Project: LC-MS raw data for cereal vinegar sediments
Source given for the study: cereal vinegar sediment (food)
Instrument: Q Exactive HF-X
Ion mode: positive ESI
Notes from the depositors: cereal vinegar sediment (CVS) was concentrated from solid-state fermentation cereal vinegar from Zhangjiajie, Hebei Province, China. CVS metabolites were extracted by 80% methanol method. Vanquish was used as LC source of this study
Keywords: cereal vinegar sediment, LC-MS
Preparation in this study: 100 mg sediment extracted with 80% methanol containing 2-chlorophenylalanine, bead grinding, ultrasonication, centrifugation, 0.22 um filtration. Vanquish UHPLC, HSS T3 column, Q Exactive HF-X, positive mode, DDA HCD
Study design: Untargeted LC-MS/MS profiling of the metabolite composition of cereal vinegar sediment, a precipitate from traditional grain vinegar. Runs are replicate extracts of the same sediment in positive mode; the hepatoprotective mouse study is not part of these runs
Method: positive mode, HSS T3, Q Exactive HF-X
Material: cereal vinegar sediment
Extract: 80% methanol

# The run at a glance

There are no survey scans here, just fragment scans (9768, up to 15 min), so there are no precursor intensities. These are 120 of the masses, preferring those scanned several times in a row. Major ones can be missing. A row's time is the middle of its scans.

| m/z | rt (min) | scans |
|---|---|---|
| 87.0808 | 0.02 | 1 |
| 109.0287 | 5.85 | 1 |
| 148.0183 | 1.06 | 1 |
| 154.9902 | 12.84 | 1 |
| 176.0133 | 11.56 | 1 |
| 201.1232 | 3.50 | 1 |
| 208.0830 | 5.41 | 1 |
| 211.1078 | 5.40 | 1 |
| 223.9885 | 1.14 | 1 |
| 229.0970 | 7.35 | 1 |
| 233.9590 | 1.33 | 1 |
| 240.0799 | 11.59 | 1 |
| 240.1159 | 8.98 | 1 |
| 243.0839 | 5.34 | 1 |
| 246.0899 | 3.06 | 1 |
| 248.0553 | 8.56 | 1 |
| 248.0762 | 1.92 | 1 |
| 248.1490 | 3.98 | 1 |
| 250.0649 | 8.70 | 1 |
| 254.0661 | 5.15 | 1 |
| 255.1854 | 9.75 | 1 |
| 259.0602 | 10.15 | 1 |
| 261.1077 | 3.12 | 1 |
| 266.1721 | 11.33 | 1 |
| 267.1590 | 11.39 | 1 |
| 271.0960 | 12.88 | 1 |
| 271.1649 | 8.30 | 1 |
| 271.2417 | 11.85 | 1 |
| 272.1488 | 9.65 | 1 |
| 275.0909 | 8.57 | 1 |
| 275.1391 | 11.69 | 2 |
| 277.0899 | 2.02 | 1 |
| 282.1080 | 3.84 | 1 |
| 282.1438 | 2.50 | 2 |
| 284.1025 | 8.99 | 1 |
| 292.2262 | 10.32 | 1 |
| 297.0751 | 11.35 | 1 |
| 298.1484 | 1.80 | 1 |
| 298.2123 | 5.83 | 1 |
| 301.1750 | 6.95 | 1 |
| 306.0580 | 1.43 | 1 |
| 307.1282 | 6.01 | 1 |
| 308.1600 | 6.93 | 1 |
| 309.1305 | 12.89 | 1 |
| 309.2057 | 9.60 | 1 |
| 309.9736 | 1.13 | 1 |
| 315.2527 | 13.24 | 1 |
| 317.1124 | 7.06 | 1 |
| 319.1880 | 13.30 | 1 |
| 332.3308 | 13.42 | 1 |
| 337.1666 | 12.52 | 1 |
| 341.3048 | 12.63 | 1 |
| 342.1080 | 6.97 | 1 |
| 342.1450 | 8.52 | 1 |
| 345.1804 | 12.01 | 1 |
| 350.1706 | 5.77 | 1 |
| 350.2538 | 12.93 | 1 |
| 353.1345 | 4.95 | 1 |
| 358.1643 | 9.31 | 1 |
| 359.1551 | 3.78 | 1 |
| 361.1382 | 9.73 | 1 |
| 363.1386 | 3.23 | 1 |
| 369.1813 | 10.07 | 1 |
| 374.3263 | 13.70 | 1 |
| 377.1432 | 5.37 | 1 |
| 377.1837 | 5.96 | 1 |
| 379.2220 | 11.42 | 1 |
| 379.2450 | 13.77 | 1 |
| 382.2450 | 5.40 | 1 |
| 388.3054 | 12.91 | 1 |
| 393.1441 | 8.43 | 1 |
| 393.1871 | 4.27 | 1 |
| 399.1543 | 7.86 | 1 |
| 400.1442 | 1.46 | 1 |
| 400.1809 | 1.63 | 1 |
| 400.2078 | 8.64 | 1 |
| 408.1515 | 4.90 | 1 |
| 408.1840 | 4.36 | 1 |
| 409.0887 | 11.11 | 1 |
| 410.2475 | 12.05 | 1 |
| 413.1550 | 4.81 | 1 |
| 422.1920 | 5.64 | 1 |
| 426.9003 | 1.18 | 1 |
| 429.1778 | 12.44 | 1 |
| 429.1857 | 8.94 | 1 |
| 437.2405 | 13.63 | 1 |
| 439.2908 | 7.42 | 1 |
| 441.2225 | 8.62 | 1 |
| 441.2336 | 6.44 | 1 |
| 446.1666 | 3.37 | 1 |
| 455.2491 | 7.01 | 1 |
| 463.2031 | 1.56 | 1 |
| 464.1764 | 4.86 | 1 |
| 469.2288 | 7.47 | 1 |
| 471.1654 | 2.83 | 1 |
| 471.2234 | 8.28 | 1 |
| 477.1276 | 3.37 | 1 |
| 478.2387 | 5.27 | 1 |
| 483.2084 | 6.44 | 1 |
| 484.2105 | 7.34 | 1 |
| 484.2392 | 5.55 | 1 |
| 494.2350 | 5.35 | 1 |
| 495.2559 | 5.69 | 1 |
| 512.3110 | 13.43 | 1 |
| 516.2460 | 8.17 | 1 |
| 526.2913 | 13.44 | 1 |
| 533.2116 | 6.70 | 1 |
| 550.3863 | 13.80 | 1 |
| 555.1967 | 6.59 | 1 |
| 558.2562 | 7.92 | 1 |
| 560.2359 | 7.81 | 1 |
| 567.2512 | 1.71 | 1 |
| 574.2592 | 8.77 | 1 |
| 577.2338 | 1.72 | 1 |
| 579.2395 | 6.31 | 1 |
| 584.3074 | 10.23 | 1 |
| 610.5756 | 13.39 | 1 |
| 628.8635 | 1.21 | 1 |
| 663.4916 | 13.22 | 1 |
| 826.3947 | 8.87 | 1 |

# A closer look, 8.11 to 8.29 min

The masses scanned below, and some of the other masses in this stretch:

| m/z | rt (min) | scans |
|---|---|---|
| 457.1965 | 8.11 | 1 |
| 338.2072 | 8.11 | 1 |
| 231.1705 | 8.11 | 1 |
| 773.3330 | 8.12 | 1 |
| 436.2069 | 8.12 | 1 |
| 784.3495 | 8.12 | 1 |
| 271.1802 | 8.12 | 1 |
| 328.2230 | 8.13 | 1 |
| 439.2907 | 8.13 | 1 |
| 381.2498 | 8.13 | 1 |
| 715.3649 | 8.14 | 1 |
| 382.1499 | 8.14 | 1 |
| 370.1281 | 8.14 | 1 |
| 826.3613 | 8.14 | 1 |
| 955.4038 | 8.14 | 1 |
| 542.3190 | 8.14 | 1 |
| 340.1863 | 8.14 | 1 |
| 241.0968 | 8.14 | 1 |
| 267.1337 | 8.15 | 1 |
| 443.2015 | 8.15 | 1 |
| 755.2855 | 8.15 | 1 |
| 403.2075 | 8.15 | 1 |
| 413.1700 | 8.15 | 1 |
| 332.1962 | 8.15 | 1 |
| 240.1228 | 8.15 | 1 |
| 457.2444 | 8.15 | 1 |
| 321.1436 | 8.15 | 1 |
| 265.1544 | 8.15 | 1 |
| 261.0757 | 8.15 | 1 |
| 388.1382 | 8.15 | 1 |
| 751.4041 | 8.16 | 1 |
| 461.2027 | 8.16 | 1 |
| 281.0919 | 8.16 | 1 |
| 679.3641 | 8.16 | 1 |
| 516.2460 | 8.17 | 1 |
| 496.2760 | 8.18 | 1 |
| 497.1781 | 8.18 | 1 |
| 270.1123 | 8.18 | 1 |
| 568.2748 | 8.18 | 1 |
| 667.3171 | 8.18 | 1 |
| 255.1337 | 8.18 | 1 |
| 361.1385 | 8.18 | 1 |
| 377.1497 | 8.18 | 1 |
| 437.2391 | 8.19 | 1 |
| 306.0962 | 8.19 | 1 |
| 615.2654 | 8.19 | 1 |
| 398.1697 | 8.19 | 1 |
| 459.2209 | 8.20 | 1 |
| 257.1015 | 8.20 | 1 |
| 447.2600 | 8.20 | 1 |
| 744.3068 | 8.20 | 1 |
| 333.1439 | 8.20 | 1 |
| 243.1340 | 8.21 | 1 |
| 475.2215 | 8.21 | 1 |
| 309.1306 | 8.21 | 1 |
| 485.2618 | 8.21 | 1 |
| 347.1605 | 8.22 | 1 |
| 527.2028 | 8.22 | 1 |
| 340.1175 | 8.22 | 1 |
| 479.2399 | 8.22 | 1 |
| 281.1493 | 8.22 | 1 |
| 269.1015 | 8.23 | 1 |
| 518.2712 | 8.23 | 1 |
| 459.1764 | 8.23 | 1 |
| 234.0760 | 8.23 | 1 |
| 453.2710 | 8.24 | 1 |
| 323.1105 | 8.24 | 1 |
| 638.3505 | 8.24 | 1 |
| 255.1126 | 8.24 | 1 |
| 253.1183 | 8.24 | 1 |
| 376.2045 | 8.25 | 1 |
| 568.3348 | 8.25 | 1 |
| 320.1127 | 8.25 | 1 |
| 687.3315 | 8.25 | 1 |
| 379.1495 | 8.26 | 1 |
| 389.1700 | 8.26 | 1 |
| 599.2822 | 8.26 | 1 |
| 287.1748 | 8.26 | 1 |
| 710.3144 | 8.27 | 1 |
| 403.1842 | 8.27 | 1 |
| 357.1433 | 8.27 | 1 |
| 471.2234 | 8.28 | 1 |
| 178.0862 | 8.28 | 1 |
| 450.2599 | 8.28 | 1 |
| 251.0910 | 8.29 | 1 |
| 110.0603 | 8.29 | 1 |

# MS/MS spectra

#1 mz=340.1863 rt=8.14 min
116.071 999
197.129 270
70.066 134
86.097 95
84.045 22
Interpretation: Composition C16H26N3O5+; not identified further. Estimated probability 1.00.
Peak assignments:
  70.066 C4H8N+
  86.097 C5H12N+
  116.071 C5H10NO2+
  197.129 C10H17N2O2+ loss of C6H9NO3

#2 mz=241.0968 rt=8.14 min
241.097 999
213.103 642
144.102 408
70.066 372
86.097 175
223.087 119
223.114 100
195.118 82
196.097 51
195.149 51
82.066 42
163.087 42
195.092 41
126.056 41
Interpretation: Best ion formula, uncertain: C14H13N2O2+. Estimated probability 0.84.
Peak assignments:
  70.066 C4H8N+ loss of C10H5NO2
  82.066 C5H8N+ loss of C9H5NO2
  126.056 C6H8NO2+ loss of C8H5N
  195.092 C13H11N2+ loss of CH2O2
  213.103 C13H13N2O+ loss of CO
  223.087 C14H11N2O+ loss of H2O
  241.097 C14H13N2O2+ (precursor)

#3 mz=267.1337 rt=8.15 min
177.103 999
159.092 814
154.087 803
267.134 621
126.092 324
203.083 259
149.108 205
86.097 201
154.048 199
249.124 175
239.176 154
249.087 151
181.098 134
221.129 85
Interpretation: Composition C13H19N2O4+; not identified further. Estimated probability 0.99.
Peak assignments:
  86.097 C5H12N+ loss of C8H7NO4
  126.092 C7H12NO+ loss of C6H7NO3
  149.108 C9H13N2+ loss of C4H6O4
  154.087 C8H12NO2+ loss of C5H7NO2
  159.092 C10H11N2+ loss of C3H8O4
  177.103 C10H13N2O+ loss of C3H6O3
  181.098 C9H13N2O2+ loss of C4H6O2
  203.083 C11H11N2O2+
  221.129 C12H17N2O2+ loss of CH2O2
  249.124 C13H17N2O3+ loss of H2O
  267.134 C13H19N2O4+ (precursor)

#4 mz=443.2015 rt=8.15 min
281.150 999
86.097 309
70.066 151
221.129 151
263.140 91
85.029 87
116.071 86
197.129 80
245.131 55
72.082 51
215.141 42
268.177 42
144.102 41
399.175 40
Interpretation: Best ion formula, uncertain: C20H31N2O9+. Estimated probability 0.56.
Peak assignments:
  70.066 C4H8N+
  72.082 C4H10N+
  85.029 C4H5O2+
  86.097 C5H12N+
  116.071 C5H10NO2+
  144.102 C7H14NO2+
  197.129 C10H17N2O2+
  215.141 C10H19N2O3+
  221.129 C12H17N2O2+
  263.140 C14H19N2O3+ loss of C6H12O6
  268.177 C11H26NO6+ loss of C9H5NO3
  281.150 C14H21N2O4+ loss of C6H10O5

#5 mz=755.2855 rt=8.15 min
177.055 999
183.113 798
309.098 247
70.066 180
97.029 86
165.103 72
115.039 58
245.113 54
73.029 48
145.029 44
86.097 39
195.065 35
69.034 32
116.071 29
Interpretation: Low-mass fragments fit 165.103 C9H13N2O+, 115.039 C5H7O3+, 97.029 C5H5O2+, 70.066 C4H8N+. Often a marker: 70.066 (proline immonium); isomers are possible. Ranked ion formulas (unconfirmed): C34H47N2O17+ 0.12. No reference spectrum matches.

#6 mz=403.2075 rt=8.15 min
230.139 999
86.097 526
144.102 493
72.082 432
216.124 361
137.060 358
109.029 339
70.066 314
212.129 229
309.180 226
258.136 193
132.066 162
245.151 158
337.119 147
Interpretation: Ranked ion formulas (unconfirmed): C18H31N2O8+ 0.51. Under C18H31N2O8+: peaks explained: 245.151 C11H21N2O4+, 230.139 C11H20NO4+, 216.124 C10H18NO4+, 212.129 C11H18NO3+, 144.102 C7H14NO2+, 137.060 C8H9O2+, 132.066 C5H10NO3+, 109.029 C6H5O2+, 86.097 C5H12N+, 72.082 C4H10N+, 70.066 C4H8N+. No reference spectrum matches.

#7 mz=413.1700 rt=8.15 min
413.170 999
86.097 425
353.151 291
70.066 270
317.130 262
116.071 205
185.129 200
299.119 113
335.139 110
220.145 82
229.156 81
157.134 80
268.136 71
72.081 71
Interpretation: Best ion formula, uncertain: C22H25N2O6+. Another ion of the same compound would help confirm this. Estimated probability 0.67.
Peak assignments:
  70.066 C4H8N+
  72.081 C4H10N+
  86.097 C5H12N+
  116.071 C5H10NO2+
  157.134 C8H17N2O+
  185.129 C9H17N2O2+
  299.119 C20H15N2O+
  317.130 C20H17N2O2+
  353.151 C20H21N2O4+ loss of C2H4O2
  413.170 C22H25N2O6+ (precursor)

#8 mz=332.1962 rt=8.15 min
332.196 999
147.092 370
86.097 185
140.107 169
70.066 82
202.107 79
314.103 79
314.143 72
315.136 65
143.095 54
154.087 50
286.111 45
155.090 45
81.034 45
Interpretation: Composition C18H26N3O3+; not identified further. Another ion of the same compound would help confirm this. Estimated probability 0.92.
Peak assignments:
  70.066 C4H8N+
  81.034 C5H5O+
  86.097 C5H12N+
  140.107 C8H14NO+ loss of C10H12N2O2
  147.092 C9H11N2+ loss of C9H15NO3
  154.087 C8H12NO2+ loss of C10H14N2O
  332.196 C18H26N3O3+ (precursor)

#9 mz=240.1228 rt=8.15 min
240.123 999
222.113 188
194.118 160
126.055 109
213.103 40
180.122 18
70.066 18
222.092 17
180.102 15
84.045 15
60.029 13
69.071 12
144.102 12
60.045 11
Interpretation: Likely formula C12H17NO4 ([M+H]+, ion C12H18NO4+). Estimated probability 0.94.
Peak assignments:
  60.045 C2H6NO+ loss of C10H12O3
  69.071 C5H9+ loss of C7H9NO4
  70.066 C4H8N+ loss of C8H10O4
  84.045 C4H6NO+ loss of C8H12O3
  126.055 C6H8NO2+ loss of C6H10O2
  144.102 C7H14NO2+ loss of C5H4O2
  180.102 C10H14NO2+ loss of C2H4O2
  194.118 C11H16NO2+ loss of CH2O2
  222.113 C12H16NO3+ loss of H2O
  240.123 C12H18NO4+ (precursor)

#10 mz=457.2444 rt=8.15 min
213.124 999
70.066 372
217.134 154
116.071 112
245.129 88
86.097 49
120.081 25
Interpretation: Composition C24H33N4O5+; not identified further. Estimated probability 1.00.
Peak assignments:
  70.066 C4H8N+
  86.097 C5H12N+
  116.071 C5H10NO2+
  213.124 C10H17N2O3+
  217.134 C13H17N2O+
  245.129 C14H17N2O2+

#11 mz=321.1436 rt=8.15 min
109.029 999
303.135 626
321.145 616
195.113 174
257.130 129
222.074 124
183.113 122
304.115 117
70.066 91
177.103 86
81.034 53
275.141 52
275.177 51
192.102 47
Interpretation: Composition C16H21N2O5+; not identified further. This scan alone may not settle the call. Estimated probability 0.95.
Peak assignments:
  70.066 C4H8N+
  81.034 C5H5O+
  109.029 C6H5O2+
  177.103 C10H13N2O+ loss of C6H8O4
  183.113 C9H15N2O2+ loss of C7H6O3
  195.113 C10H15N2O2+ loss of C6H6O3
  257.130 C15H17N2O2+ loss of CH2O2 + H2O
  303.135 C16H19N2O4+ loss of H2O
  321.145 C16H21N2O5+ (precursor)

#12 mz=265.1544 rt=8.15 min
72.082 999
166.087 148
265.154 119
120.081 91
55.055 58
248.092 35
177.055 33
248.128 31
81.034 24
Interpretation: Composition C14H21N2O3+; not identified further. Possibly formed in the source. Estimated probability 1.00.
Peak assignments:
  55.055 C4H7+
  72.082 C4H10N+ loss of C10H11NO3
  120.081 C8H10N+ loss of C6H11NO3
  166.087 C9H12NO2+ loss of C5H9NO
  265.154 C14H21N2O3+ (precursor)

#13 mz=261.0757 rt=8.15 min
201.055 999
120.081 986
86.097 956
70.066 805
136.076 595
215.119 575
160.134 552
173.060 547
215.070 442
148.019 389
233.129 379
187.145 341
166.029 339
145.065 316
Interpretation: Mass differences fit C2H4O2 to 201.055. Low-mass fragments fit 86.097 C5H12N+, 70.066 C4H8N+. Often a marker: 86.097 (leucine or isoleucine immonium), 70.066 (proline immonium); isomers are possible. Formula: undetermined. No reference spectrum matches.

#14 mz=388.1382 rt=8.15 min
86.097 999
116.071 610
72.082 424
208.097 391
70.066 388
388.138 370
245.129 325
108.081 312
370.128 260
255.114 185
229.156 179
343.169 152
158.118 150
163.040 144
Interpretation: Low-mass fragments fit 116.071 C5H10NO2+, 108.081 C7H10N+, 86.097 C5H12N+, 72.082 C4H10N+, 70.066 C4H8N+. Often a marker: 86.097 (leucine or isoleucine immonium), 70.066 (proline immonium); isomers are possible. Formula: undetermined. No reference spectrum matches.

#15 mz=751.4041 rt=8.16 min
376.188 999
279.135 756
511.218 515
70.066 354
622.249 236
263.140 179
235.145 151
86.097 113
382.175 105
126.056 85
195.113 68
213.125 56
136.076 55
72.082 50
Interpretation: Likely formula C39H54N6O9 ([M+H]+, ion C39H55N6O9+). Estimated probability 0.91.
Ranked candidates for C39H54N6O9 [M+H]+:
  CCC(C)C(NC(=O)C(NC(=O)C(N)Cc1ccc(O)cc1)C(C)C)C(=O)N1CCCC1C(=O)N1CCCC1C(=O)NC(Cc1ccc(O)cc1)C(=O)O (in silico) (0.07)
  CC(C)CC(NC(=O)C(NC(=O)C(N)Cc1ccc(O)cc1)C(C)C)C(=O)N1CCCC1C(=O)N1CCCC1C(=O)NC(Cc1ccc(O)cc1)C(=O)O (in silico) (0.06)
  something else (0.87)
Peak assignments:
  70.066 C4H8N+
  72.082 C4H10N+
  86.097 C5H12N+
  126.056 C6H8NO2+
  136.076 C8H10NO+
  195.113 C10H15N2O2+
  213.125 C10H17N2O3+
  235.145 C13H19N2O2+
  263.140 C14H19N2O3+
  279.135 C14H19N2O4+
  376.188 C19H26N3O5+
  511.218 C21H31N6O9+

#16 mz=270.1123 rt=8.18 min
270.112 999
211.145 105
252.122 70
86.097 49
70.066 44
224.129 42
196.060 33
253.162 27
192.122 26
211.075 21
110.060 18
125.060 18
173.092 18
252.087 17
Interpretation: Best ion formula, uncertain: C16H16NO3+. Another ion of the same compound would help confirm this.

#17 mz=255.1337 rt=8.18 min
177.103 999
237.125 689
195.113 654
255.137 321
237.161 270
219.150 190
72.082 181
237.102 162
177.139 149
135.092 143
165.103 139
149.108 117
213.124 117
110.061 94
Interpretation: Composition C12H19N2O4+; not identified further. Estimated probability 1.00.
Peak assignments:
  72.082 C4H10N+ loss of C8H9NO4
  110.061 C6H8NO+ loss of C6H11NO3
  135.092 C8H11N2+ loss of C4H8O4
  149.108 C9H13N2+ loss of C3H6O4
  165.103 C9H13N2O+ loss of C3H6O3
  177.103 C10H13N2O+ loss of C2H6O3
  177.139 C11H17N2+ loss of CH2O4
  195.113 C10H15N2O2+ loss of C2H4O2
  213.124 C10H17N2O3+ loss of C2H2O
  237.125 C12H17N2O3+ loss of H2O
  255.137 C12H19N2O4+ (precursor)

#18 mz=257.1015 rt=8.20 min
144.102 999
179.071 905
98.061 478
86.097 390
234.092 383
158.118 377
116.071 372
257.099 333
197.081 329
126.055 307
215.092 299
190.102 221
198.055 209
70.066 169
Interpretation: Mass differences fit C2H2O to 215.092, C2H4O2 to 197.081. Low-mass fragments fit 126.055 C6H8NO2+, 116.071 C5H10NO2+, 98.061 C5H8NO+, 86.097 C5H12N+. Often a marker: 86.097 (leucine or isoleucine immonium); isomers are possible. Formula: undetermined. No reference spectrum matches.

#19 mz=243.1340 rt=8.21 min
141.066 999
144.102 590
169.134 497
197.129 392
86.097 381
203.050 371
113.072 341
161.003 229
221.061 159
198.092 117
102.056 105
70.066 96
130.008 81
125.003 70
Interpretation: Composition C11H19N2O4+; not identified further. Estimated probability 1.00.
Peak assignments:
  70.066 C4H8N+ loss of C7H11NO4
  86.097 C5H12N+ loss of C6H7NO4
  102.056 C4H8NO2+ loss of C7H11NO2
  113.072 C5H9N2O+ loss of C6H10O3
  141.066 C6H9N2O2+ loss of C5H10O2
  144.102 C7H14NO2+ loss of C4H5NO2
  169.134 C9H17N2O+ loss of C2H2O3
  197.129 C10H17N2O2+ loss of CH2O2

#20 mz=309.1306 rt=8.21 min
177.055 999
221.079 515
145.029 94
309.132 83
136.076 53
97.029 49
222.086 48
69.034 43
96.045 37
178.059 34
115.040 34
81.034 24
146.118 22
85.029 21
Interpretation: Formula: undetermined. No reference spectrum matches.

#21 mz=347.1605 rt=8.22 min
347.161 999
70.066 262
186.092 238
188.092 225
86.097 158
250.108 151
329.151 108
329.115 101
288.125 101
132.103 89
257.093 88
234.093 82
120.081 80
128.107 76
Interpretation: Best ion formula, uncertain: C18H23N2O5+. This scan alone may not settle the call. Estimated probability 0.64.
Peak assignments:
  70.066 C4H8N+
  86.097 C5H12N+
  120.081 C8H10N+
  128.107 C7H14NO+
  132.103 C6H14NO2+
  186.092 C12H12NO+ loss of C6H11NO4
  188.092 C8H14NO4+ loss of C10H9NO
  234.093 C16H12NO+
  250.108 C13H16NO4+ loss of C5H7NO
  257.093 C14H13N2O3+ loss of C4H10O2
  288.125 C16H18NO4+ loss of C2H5NO
  329.151 C18H21N2O4+ loss of H2O
  347.161 C18H23N2O5+ (precursor)

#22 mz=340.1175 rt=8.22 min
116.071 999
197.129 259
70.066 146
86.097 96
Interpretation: Low-mass fragments fit 116.071 C5H10NO2+, 86.097 C5H12N+, 70.066 C4H8N+. Formula: undetermined. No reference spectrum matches.

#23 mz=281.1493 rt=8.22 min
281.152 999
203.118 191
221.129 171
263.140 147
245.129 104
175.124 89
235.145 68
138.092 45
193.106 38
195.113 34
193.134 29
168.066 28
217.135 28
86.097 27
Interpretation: Composition C14H21N2O4+; not identified further. Estimated probability 0.97.
Peak assignments:
  86.097 C5H12N+ loss of C9H9NO4
  138.092 C8H12NO+ loss of C6H9NO3
  168.066 C8H10NO3+ loss of C6H11NO
  175.124 C11H15N2+ loss of C3H6O4
  193.134 C11H17N2O+ loss of C3H4O3
  195.113 C10H15N2O2+ loss of C4H6O2
  203.118 C12H15N2O+ loss of C2H6O3
  217.135 C13H17N2O+ loss of CH2O2 + H2O
  221.129 C12H17N2O2+ loss of C2H4O2
  235.145 C13H19N2O2+ loss of CH2O2
  245.129 C14H17N2O2+ loss of 2 H2O
  263.140 C14H19N2O3+ loss of H2O
  281.152 C14H21N2O4+ (precursor)

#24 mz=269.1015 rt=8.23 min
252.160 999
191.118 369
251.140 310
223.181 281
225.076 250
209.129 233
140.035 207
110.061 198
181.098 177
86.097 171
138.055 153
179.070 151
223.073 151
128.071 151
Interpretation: Low-mass fragments fit 138.055 C7H8NO2+, 128.071 C6H10NO2+, 110.061 C6H8NO+, 86.097 C5H12N+. Often a marker: 86.097 (leucine or isoleucine immonium); isomers are possible. Formula: undetermined. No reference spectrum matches.

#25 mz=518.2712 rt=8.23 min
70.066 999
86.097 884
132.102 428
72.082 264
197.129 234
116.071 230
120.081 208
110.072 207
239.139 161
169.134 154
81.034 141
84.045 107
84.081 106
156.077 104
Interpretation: Low-mass fragments fit 169.134 C9H17N2O+, 156.077 C6H10N3O2+, 132.102 C6H14NO2+, 120.081 C8H10N+, 116.071 C5H10NO2+, 110.072 C5H8N3+, 86.097 C5H12N+, 84.081 C5H10N+, 84.045 C4H6NO+, 81.034 C5H5O+, 72.082 C4H10N+, 70.066 C4H8N+. Often a marker: 120.081 (phenylalanine immonium), 110.072 (histidine immonium), 86.097 (leucine or isoleucine immonium); isomers are possible. Formula: undetermined. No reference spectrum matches.

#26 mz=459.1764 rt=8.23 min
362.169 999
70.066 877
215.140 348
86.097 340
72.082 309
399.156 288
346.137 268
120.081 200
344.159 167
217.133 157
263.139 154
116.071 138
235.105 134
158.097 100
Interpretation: Mass differences fit C2H4O2 to 399.156. Low-mass fragments fit 158.097 C11H12N+, 120.081 C8H10N+, 116.071 C5H10NO2+, 86.097 C5H12N+, 70.066 C4H8N+. Often a marker: 120.081 (phenylalanine immonium), 86.097 (leucine or isoleucine immonium), 70.066 (proline immonium); isomers are possible. Formula: undetermined. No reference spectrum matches.

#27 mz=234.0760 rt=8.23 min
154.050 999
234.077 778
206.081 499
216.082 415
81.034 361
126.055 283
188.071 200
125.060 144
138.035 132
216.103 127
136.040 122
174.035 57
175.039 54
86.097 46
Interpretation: Likely formula C12H11NO4 ([M+H]+, ion C12H12NO4+). Estimated probability 0.97.
Peak assignments:
  81.034 C5H5O+ loss of C7H7NO3
  125.060 C7H9O2+ loss of C5H3NO2
  126.055 C6H8NO2+ loss of C6H4O2
  136.040 C7H6NO2+ loss of C5H6O2
  154.050 C7H8NO3+ loss of C5H4O
  175.039 C10H7O3+ loss of C2H5NO
  188.071 C11H10NO2+ loss of CH2O2
  206.081 C11H12NO3+ loss of CO
  234.077 C12H12NO4+ (precursor)

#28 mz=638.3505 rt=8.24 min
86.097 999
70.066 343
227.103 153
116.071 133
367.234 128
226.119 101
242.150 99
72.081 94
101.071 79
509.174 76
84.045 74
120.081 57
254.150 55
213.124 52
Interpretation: Low-mass fragments fit 120.081 C8H10N+, 116.071 C5H10NO2+, 101.071 C4H9N2O+, 86.097 C5H12N+, 84.045 C4H6NO+, 72.081 C4H10N+. Often a marker: 86.097 (leucine or isoleucine immonium); isomers are possible. Formula: undetermined. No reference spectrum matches.

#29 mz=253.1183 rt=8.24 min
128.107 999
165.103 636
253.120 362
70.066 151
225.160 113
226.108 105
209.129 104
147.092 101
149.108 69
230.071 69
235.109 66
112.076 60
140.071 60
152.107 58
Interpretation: Likely formula C12H16N2O4 ([M+H]+, ion C12H17N2O4+). Estimated probability 0.83.
Peak assignments:
  70.066 C4H8N+ loss of C8H9NO4
  112.076 C6H10NO+ loss of C6H7NO3
  128.107 C7H14NO+ loss of C5H3NO3
  140.071 C7H10NO2+ loss of C5H7NO2
  147.092 C9H11N2+ loss of C3H6O4
  149.108 C9H13N2+ loss of C3H4O4
  152.107 C9H14NO+ loss of C3H3NO3
  165.103 C9H13N2O+ loss of C3H4O3
  209.129 C11H17N2O2+ loss of CO2
  226.108 C11H16NO4+ loss of HCN
  235.109 C12H15N2O3+ loss of H2O
  253.120 C12H17N2O4+ (precursor)

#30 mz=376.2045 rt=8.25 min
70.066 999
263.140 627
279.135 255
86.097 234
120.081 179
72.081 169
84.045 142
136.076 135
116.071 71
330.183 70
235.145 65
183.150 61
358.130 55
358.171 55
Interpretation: Low-mass fragments fit 136.076 C8H10NO+, 120.081 C8H10N+, 116.071 C5H10NO2+, 86.097 C5H12N+, 84.045 C4H6NO+, 72.081 C4H10N+, 70.066 C4H8N+. Often a marker: 120.081 (phenylalanine immonium), 86.097 (leucine or isoleucine immonium), 70.066 (proline immonium); isomers are possible. Formula: undetermined. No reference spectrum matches.

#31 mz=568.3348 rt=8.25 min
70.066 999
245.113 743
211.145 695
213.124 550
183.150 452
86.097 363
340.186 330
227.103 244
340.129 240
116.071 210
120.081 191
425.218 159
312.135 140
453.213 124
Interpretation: Likely formula C27H45N5O8 ([M+H]+, ion C27H46N5O8+). Estimated probability 0.94.
Peak assignments:
  70.066 C4H8N+
  86.097 C5H12N+
  116.071 C5H10NO2+
  120.081 C8H10N+
  183.150 C10H19N2O+
  211.145 C11H19N2O2+
  213.124 C10H17N2O3+
  227.103 C10H15N2O4+
  245.113 C8H15N5O4+•
  312.135 C17H18N3O3+
  425.218 C22H33O8+ loss of C5H13N5
  453.213 C21H31N3O8+•

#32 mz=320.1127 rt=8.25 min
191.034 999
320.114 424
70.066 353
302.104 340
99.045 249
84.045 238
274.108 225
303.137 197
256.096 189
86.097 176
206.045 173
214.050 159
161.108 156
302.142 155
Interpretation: Composition C16H18NO6+; not identified further. Estimated probability 0.99.
Peak assignments:
  70.066 C4H8N+
  84.045 C4H6NO+
  86.097 C5H12N+
  99.045 C5H7O2+
  191.034 C10H7O4+ loss of C6H11NO2
  206.045 C10H8NO4+ loss of C6H10O2
  256.096 C12H16O6+•
  274.108 C15H16NO4+ loss of CH2O2
  302.104 C16H16NO5+ loss of H2O
  320.114 C16H18NO6+ (precursor)

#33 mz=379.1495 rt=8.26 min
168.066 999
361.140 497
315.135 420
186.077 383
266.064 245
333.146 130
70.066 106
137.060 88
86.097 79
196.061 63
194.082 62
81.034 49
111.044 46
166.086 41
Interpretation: Likely formula C18H22N2O7 ([M+H]+, ion C18H23N2O7+). Estimated probability 0.96.
Peak assignments:
  70.066 C4H8N+
  81.034 C5H5O+
  86.097 C5H12N+
  111.044 C6H7O2+
  137.060 C8H9O2+
  166.086 C9H12NO2+
  168.066 C8H10NO3+
  186.077 C8H12NO4+ loss of C10H11NO3
  194.082 C10H12NO3+ loss of C8H11NO4
  196.061 C9H10NO4+ loss of C9H13NO3
  315.135 C17H19N2O4+ loss of CH2O2 + H2O
  333.146 C17H21N2O5+ loss of CH2O2

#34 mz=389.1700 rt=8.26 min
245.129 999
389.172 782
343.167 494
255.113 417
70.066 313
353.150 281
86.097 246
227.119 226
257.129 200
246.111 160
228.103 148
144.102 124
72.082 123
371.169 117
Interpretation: Precursor ion composition C20H25N2O6+; no structure assigned.
Peak assignments:
  70.066 C4H8N+
  72.082 C4H10N+
  86.097 C5H12N+
  144.102 C7H14NO2+
  227.119 C14H15N2O+ loss of C6H10O5
  228.103 C14H14NO2+ loss of C6H11NO4
  245.129 C14H17N2O2+ loss of C6H8O4
  255.113 C15H15N2O2+ loss of C5H10O4
  257.129 C15H17N2O2+ loss of C5H8O4
  343.167 C19H23N2O4+ loss of CH2O2
  353.150 C20H21N2O4+ loss of 2 H2O
  389.172 C20H25N2O6+ (precursor)

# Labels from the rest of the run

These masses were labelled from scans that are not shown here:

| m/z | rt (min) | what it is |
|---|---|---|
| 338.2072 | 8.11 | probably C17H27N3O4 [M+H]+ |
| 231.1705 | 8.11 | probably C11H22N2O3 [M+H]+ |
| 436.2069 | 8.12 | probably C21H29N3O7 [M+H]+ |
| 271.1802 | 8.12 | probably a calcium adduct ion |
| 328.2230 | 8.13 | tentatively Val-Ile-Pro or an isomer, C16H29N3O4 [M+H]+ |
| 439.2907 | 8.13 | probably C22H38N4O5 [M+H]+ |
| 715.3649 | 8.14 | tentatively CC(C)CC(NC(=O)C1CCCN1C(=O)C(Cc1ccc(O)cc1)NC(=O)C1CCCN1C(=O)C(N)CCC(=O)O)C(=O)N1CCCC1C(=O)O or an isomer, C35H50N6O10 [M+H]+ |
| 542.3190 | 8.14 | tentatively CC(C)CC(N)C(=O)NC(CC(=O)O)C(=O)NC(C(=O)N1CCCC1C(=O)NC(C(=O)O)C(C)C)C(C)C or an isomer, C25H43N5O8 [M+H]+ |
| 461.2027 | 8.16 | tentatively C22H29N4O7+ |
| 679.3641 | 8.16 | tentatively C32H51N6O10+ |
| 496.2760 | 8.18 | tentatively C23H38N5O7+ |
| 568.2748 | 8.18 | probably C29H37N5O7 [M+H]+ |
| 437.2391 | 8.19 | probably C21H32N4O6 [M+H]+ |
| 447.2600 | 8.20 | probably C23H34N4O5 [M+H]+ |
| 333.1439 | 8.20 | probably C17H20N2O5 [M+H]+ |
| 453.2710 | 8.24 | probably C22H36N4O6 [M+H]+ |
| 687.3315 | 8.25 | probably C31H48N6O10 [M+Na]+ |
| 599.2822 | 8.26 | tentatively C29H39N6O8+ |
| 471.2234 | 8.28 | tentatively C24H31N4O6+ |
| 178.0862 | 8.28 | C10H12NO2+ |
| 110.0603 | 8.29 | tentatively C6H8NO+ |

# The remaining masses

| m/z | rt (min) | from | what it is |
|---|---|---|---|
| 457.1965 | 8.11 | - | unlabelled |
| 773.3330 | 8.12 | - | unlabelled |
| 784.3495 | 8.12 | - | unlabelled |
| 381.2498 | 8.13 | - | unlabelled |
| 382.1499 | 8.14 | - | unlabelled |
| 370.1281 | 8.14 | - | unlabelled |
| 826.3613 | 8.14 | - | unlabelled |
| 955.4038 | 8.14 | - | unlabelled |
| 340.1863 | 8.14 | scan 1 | C16H26N3O5+ |
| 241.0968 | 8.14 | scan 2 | tentatively C14H13N2O2+ |
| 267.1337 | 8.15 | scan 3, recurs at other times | C13H19N2O4+ (perhaps background, or a peak's tail) |
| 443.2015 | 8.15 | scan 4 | tentatively C20H31N2O9+ |
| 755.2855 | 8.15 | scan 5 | unlabelled |
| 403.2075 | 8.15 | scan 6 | unlabelled |
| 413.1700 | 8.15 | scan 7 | tentatively C22H25N2O6+ |
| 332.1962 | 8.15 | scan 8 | probably C18H26N3O3+ |
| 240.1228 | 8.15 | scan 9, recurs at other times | probably C12H17NO4 [M+H]+ (perhaps background, or a peak's tail) |
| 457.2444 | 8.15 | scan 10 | C24H33N4O5+ |
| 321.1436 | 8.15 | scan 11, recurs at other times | probably C16H21N2O5+ (perhaps background, or a peak's tail) |
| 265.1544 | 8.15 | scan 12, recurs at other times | C14H21N2O3+ (perhaps background, or a peak's tail) |
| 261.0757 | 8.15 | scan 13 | unlabelled |
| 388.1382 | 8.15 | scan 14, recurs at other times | unlabelled (perhaps background, or a peak's tail) |
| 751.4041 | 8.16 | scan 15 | probably C39H54N6O9 [M+H]+ |
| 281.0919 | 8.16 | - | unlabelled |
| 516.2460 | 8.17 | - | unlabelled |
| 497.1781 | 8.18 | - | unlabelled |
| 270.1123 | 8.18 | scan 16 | tentatively C16H16NO3+ |
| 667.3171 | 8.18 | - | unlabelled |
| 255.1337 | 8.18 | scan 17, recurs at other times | C12H19N2O4+ (perhaps background, or a peak's tail) |
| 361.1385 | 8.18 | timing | probably [M+H-H2O]+ of the molecule that gives 379.1495 (C18H22N2O7) |
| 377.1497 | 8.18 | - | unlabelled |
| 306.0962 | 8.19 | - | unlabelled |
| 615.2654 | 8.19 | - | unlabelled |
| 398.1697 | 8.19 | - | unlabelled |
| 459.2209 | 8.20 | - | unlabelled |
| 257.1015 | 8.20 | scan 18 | unlabelled |
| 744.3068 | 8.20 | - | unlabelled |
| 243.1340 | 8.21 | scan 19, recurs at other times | C11H19N2O4+ (perhaps background, or a peak's tail) |
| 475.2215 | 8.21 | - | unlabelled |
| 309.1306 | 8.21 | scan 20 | unlabelled |
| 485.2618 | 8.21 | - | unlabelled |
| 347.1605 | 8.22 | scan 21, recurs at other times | tentatively C18H23N2O5+ (perhaps background, or a peak's tail) |
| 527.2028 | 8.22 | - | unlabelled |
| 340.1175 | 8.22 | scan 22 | unlabelled |
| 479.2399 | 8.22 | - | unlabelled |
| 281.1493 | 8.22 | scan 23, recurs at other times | C14H21N2O4+ (perhaps background, or a peak's tail) |
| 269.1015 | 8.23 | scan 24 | unlabelled |
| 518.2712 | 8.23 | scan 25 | unlabelled |
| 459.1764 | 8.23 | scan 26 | unlabelled |
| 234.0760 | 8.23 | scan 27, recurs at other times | probably C12H11NO4 [M+H]+ (perhaps background, or a peak's tail) |
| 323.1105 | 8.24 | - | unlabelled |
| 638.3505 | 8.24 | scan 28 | unlabelled |
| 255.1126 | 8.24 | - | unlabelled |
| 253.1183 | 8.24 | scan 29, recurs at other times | probably C12H16N2O4 [M+H]+ (perhaps background, or a peak's tail) |
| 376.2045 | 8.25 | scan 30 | unlabelled |
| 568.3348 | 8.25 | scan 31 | probably C27H45N5O8 [M+H]+ |
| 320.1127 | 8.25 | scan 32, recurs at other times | C16H18NO6+ (perhaps background, or a peak's tail) |
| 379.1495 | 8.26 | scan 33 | probably C18H22N2O7 [M+H]+ |
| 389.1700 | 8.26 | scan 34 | C20H25N2O6+ |
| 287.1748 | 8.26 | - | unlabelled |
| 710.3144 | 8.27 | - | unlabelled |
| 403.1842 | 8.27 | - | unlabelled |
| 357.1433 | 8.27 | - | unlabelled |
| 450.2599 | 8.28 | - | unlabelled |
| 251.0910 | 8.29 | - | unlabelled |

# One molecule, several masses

- At 8.26 min, 2 masses probably come from one molecule, C18H22N2O7: 379.1495 [M+H]+ and 361.1385 [M+H-H2O]+.